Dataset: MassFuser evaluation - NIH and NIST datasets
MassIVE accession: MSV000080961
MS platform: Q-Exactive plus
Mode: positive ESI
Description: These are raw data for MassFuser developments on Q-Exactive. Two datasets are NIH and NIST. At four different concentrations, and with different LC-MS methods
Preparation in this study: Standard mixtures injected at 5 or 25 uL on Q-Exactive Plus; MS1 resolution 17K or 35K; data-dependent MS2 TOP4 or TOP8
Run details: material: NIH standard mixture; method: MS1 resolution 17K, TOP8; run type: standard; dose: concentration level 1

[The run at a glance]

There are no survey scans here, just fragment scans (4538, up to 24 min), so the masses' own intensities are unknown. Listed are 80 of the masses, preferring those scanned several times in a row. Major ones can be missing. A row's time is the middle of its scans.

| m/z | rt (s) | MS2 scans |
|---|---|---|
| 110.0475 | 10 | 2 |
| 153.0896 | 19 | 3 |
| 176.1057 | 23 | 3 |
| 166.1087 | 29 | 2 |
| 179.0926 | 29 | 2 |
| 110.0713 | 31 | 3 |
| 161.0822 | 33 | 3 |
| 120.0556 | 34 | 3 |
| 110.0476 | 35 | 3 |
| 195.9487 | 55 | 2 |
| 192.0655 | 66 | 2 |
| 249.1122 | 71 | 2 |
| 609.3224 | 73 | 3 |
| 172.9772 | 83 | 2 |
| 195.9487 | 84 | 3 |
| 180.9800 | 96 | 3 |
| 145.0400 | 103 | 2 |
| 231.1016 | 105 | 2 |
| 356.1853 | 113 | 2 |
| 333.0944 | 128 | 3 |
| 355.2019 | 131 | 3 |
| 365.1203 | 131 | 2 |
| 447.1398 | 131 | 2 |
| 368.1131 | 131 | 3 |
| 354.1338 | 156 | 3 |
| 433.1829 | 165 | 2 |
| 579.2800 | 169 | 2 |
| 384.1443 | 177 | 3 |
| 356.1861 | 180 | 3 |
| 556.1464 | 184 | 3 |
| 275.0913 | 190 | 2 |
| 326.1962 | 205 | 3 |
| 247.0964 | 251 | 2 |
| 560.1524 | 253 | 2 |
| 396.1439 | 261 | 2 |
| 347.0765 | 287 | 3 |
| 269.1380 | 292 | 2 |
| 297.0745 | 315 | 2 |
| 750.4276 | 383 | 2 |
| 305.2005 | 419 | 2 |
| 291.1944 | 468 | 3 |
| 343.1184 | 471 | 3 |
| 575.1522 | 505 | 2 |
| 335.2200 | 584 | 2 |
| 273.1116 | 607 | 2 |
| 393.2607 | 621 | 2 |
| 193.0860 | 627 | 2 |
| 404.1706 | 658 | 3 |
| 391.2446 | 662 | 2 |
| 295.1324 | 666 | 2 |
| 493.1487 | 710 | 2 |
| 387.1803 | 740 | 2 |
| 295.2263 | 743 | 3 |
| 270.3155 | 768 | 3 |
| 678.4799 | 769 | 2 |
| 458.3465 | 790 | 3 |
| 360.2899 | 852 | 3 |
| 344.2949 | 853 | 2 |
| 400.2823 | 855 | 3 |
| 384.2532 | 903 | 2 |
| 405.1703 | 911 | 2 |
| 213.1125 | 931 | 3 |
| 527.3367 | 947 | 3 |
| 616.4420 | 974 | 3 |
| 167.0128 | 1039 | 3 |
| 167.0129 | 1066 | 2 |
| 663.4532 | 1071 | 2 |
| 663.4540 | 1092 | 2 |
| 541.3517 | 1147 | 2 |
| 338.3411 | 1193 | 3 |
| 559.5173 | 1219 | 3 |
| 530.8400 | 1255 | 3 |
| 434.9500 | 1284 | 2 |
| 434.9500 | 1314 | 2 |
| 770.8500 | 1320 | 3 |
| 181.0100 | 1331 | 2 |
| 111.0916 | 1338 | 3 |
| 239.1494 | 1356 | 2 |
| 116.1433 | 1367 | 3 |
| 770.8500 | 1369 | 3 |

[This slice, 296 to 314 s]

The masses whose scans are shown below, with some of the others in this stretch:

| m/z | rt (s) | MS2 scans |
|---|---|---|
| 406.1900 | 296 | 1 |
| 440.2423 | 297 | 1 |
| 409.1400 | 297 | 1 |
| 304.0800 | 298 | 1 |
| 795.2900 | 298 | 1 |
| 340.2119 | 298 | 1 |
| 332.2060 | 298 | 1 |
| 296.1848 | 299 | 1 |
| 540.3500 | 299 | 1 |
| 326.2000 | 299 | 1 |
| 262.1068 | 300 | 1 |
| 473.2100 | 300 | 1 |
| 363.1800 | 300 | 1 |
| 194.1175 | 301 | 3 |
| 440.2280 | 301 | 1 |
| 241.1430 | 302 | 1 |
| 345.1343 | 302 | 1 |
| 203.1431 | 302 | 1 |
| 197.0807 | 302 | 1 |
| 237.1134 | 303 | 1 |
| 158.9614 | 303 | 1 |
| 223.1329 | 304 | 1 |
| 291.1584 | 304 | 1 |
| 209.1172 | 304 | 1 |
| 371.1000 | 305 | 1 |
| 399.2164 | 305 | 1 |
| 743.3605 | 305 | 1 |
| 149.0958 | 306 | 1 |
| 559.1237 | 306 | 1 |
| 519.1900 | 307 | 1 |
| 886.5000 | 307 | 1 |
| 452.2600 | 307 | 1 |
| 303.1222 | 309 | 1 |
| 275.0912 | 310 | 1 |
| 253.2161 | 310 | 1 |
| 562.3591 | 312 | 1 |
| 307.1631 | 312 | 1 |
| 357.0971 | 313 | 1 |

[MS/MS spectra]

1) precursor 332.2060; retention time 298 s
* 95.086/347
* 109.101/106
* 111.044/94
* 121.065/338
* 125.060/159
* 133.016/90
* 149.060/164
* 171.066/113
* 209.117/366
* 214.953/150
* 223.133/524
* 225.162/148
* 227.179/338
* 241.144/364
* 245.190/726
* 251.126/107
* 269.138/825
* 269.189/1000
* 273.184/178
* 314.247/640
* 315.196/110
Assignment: Ion formula probably C16H30NO6+.

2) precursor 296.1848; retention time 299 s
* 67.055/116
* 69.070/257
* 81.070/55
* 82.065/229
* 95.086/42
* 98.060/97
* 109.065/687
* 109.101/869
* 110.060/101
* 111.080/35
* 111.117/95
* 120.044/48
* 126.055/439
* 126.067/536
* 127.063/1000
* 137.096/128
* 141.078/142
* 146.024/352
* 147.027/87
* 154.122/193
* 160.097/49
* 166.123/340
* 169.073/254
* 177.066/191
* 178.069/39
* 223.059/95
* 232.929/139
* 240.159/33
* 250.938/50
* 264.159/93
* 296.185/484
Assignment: Ion formula probably C16H26NO4+. This spectrum alone may not be enough to confirm it.
Fragment ions: 296.185: precursor | 264.159: C15H22NO3+ (CH4O lost) | 169.073: C8H11NO3+• | 166.123: C10H16NO+ | 160.097: C7H14NO3+ | 154.122: C9H16NO+ | 137.096: C9H13O+ | 111.117: C8H15+ | 109.101: C8H13+ | 109.065: C7H9O+ | 95.086: C7H11+ | 81.070: C6H9+ | 69.070: C5H9+ | 67.055: C5H7+

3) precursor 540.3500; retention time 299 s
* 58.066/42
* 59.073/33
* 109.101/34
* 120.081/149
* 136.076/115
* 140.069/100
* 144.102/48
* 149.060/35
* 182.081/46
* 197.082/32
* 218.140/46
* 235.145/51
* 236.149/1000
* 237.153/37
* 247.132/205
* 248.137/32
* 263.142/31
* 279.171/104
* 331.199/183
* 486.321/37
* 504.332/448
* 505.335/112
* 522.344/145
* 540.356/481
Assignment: Ion formula probably C29H50NO8+.
Fragment ions: 540.356: precursor | 522.344: C29H48NO7+ (H2O lost) | 504.332: C29H46NO6+ (2 H2O lost) | 247.132: C15H19O3+ | 236.149: C10H22NO5+ | 218.140: C10H20NO4+ | 182.081: C9H12NO3+ | 144.102: C7H14NO2+ | 136.076: C8H10NO+ | 120.081: C8H10N+ | 58.066: C3H8N+

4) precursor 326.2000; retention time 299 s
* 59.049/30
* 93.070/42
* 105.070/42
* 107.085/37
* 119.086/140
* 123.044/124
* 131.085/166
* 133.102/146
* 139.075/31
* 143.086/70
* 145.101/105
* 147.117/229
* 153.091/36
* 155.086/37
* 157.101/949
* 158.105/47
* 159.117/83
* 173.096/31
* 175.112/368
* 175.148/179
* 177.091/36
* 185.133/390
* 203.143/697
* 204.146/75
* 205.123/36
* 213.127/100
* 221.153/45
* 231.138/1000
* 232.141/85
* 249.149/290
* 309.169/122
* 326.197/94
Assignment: Low-mass fragments fit 159.117 C12H15+, 147.117 C11H15+, 145.101 C11H13+, 133.102 C10H13+, 131.085 C10H11+, 119.086 C9H11+.

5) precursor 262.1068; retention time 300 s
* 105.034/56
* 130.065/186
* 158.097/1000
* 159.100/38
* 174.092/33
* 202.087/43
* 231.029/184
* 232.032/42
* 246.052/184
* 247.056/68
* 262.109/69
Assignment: Likely formula C14H15NO4 ([M+H]+, ion C14H16NO4+).
Fragment ions: 262.109: precursor | 202.087: C12H12NO2+ (C2H4O2 lost) | 158.097: C11H12N+ | 130.065: C9H8N+ | 105.034: C7H5O+

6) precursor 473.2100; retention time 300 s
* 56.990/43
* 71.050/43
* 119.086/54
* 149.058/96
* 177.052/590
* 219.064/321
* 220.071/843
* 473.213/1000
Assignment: Low-mass fragments fit 119.086 C9H11+, 71.050 C4H7O+.

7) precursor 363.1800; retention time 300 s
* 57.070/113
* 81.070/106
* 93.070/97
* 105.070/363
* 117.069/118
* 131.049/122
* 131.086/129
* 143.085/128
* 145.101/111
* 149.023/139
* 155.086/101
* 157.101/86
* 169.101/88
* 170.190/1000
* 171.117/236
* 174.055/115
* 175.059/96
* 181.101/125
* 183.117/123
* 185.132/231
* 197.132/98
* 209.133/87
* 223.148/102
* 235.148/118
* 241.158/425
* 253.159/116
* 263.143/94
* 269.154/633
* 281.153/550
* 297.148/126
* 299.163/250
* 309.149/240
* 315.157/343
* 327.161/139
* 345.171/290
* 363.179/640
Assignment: The ion is C20H27O6+.
Fragment ions: 363.179: precursor | 345.171: C20H25O5+ (H2O lost) | 309.149: C20H21O3+ (3 H2O lost) | 299.163: C19H23O3+ (CH2O2 + H2O lost) | 297.148: C19H21O3+ | 281.153: C19H21O2+ | 269.154: C18H21O2+ (C2H6O4 lost) | 263.143: C19H19O+ | 253.159: C18H21O+ | 241.158: C17H21O+ | 235.148: C18H19+ | 223.148: C17H19+ | 209.133: C16H17+ | 197.132: C15H17+ | 185.132: C14H17+ | 183.117: C14H15+ | 181.101: C14H13+ | 171.117: C13H15+ | 169.101: C13H13+ | 157.101: C12H13+ | 155.086: C12H11+ | 149.023: C8H5O3+ | 145.101: C11H13+ | 143.085: C11H11+ | 131.086: C10H11+ | 131.049: C9H7O+ | 117.069: C9H9+ | 105.070: C8H9+ | 93.070: C7H9+ | 81.070: C6H9+ | 57.070: C4H9+

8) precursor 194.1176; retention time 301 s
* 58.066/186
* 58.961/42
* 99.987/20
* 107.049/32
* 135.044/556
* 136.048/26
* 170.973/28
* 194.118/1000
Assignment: Tentatively (4-carboxyphenyl)methyl-trimethylazanium, C[N+](C)(C)Cc1ccc(C(=O)O)cc1 (C11H16NO2, [M]+).
Fragment ions: 194.118: precursor | 135.044: C8H7O2+ (C3H9N lost) | 107.049: C7H7O+ (C4H9NO lost) | 58.066: C3H8N+
Possible structures for C11H16NO2 [M]+ (probability): (4-carboxyphenyl)methyl-trimethylazanium, C[N+](C)(C)Cc1ccc(C(=O)O)cc1 57% | (3-carboxyphenyl)methyl-trimethylazanium, C[N+](C)(C)Cc1cccc(C(=O)O)c1 6% | other 37%

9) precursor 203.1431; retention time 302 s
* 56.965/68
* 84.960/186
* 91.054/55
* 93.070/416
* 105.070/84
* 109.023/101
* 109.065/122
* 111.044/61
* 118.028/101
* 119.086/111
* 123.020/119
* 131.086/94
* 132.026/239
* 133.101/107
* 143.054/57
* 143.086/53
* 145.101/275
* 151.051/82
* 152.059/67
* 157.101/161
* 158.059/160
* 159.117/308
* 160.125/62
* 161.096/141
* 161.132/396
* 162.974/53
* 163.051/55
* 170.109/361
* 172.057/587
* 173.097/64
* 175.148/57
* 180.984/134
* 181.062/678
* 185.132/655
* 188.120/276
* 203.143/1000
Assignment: The ion is C14H19O+.
Fragment ions: 203.143: precursor | 188.120: C13H16O+• | 185.132: C14H17+ (H2O lost) | 175.148: C13H19+ (CO lost) | 173.097: C12H13O+ (C2H6 lost) | 170.109: C13H14+• | 161.132: C12H17+ (C2H2O lost) | 161.096: C11H13O+ (C3H6 lost) | 159.117: C12H15+ (C2H4O lost) | 157.101: C12H13+ (C2H6O lost) | 145.101: C11H13+ (C3H6O lost) | 143.086: C11H11+ (C3H8O lost) | 133.101: C10H13+ (C4H6O lost) | 131.086: C10H11+ (C4H8O lost) | 119.086: C9H11+ (C5H8O lost) | 109.065: C7H9O+ (C7H10 lost) | 105.070: C8H9+ (C6H10O lost) | 93.070: C7H9+ | 91.054: C7H7+

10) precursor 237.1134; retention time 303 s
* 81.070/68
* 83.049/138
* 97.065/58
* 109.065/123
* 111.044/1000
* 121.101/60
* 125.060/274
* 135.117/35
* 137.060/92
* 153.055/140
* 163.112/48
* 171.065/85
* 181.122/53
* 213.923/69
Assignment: Ion formula probably C13H17O4+.
Fragment ions: 181.122: C11H17O2+ (C2O2 lost) | 171.065: C8H11O4+ (C5H6 lost) | 163.112: C11H15O+ (C2H2O3 lost) | 153.055: C8H9O3+ (C5H8O lost) | 137.060: C8H9O2+ | 125.060: C7H9O2+ | 121.101: C9H13+ | 111.044: C6H7O2+ | 109.065: C7H9O+ | 97.065: C6H9O+ | 83.049: C5H7O+ | 81.070: C6H9+

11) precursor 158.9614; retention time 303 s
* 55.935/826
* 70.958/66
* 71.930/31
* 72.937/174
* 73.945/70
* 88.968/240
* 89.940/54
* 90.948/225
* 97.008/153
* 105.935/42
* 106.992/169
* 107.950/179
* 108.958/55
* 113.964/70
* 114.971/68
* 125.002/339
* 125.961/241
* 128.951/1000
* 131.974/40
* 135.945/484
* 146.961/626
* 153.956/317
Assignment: Likely salt cluster ion.

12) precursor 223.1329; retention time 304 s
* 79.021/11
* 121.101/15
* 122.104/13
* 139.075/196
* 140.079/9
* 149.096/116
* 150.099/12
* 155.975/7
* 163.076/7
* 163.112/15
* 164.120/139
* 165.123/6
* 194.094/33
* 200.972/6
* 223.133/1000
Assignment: Ion formula probably C13H19O3+.
Fragment ions: 223.133: precursor | 194.094: C11H14O3+• | 164.120: C11H16O+• | 163.112: C11H15O+ (C2H4O2 lost) | 149.096: C10H13O+ (C3H6O2 lost) | 139.075: C8H11O2+ (C5H8O lost) | 121.101: C9H13+

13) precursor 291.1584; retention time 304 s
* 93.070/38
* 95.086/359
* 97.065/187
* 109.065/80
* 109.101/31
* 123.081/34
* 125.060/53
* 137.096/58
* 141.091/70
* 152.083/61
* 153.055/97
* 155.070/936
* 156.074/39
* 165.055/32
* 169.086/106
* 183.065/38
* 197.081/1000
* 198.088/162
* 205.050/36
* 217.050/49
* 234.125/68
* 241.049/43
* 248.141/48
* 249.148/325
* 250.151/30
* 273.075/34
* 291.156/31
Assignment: Likely formula C17H22O4 ([M+H]+, ion C17H23O4+). Class: Pyrans.
Fragment ions: 291.156: precursor | 249.148: C15H21O3+ (C2H2O lost) | 197.081: C10H13O4+ (C7H10 lost) | 169.086: C9H13O3+ | 155.070: C8H11O3+ | 153.055: C8H9O3+ | 141.091: C8H13O2+ | 137.096: C9H13O+ | 125.060: C7H9O2+ | 109.065: C7H9O+ | 97.065: C6H9O+ | 95.086: C7H11+

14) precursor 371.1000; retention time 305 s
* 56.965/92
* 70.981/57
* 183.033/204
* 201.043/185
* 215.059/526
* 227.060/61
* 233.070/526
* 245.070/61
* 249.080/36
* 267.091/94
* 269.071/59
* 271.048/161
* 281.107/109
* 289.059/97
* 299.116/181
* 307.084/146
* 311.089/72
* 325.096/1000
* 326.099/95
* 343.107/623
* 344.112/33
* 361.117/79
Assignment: Precursor loses CH2O2 to 325.096, CH2O2 + H2O to 307.084.

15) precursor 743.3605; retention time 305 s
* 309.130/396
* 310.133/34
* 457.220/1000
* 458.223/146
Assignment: Likely formula C38H56O13 ([M+Na]+, ion C38H56NaO13+).
Fragment ions: 457.220: C24H34NaO7+ | 309.130: C14H22NaO6+

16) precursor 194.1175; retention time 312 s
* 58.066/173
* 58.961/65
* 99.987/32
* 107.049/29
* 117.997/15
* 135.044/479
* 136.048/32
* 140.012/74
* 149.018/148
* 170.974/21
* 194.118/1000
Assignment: Likely formula C11H15NO2 ([M+H]+, ion C11H16NO2+). A better scan would help confirm this.
Fragment ions: 194.118: precursor | 135.044: C8H7O2+ (C3H9N lost) | 107.049: C7H7O+ (C4H9NO lost) | 58.066: C3H8N+

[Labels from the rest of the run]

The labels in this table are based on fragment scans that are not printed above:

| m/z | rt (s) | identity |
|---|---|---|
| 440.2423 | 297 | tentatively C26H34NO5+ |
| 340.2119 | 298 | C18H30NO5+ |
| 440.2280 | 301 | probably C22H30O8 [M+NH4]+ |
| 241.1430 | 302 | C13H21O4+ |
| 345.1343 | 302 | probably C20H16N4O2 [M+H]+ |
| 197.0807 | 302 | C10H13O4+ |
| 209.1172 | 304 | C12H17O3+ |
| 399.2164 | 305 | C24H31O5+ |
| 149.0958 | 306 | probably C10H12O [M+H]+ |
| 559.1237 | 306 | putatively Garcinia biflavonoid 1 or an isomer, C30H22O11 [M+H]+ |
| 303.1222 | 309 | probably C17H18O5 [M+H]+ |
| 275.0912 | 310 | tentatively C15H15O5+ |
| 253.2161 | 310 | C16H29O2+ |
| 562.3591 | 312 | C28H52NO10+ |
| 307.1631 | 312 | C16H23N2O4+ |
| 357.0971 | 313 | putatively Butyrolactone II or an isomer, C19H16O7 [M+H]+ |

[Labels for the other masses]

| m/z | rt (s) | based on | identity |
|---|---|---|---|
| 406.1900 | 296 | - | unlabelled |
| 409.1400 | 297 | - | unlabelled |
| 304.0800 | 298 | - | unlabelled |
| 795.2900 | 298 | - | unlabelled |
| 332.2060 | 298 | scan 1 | tentatively C16H30NO6+ |
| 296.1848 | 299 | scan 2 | tentatively C16H26NO4+ |
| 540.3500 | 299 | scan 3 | tentatively C29H50NO8+ |
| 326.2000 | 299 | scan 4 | unlabelled |
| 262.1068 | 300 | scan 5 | probably C14H15NO4 [M+H]+ |
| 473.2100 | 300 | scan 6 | unlabelled |
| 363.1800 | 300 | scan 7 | C20H27O6+ |
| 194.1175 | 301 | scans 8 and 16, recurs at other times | tentatively (4-carboxyphenyl)methyl-trimethylazanium, C11H16NO2 [M]+, usually a lab contaminant (perhaps background, or a peak's tail) |
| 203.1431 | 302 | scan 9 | C14H19O+ |
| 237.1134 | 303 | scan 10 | tentatively C13H17O4+ |
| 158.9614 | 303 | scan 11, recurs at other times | probably a salt cluster ion (perhaps background, or a peak's tail) |
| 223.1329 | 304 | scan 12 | tentatively C13H19O3+ |
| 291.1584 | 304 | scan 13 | probably C17H22O4 [M+H]+ |
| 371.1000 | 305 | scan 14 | unlabelled |
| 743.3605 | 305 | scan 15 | probably C38H56O13 [M+Na]+ |
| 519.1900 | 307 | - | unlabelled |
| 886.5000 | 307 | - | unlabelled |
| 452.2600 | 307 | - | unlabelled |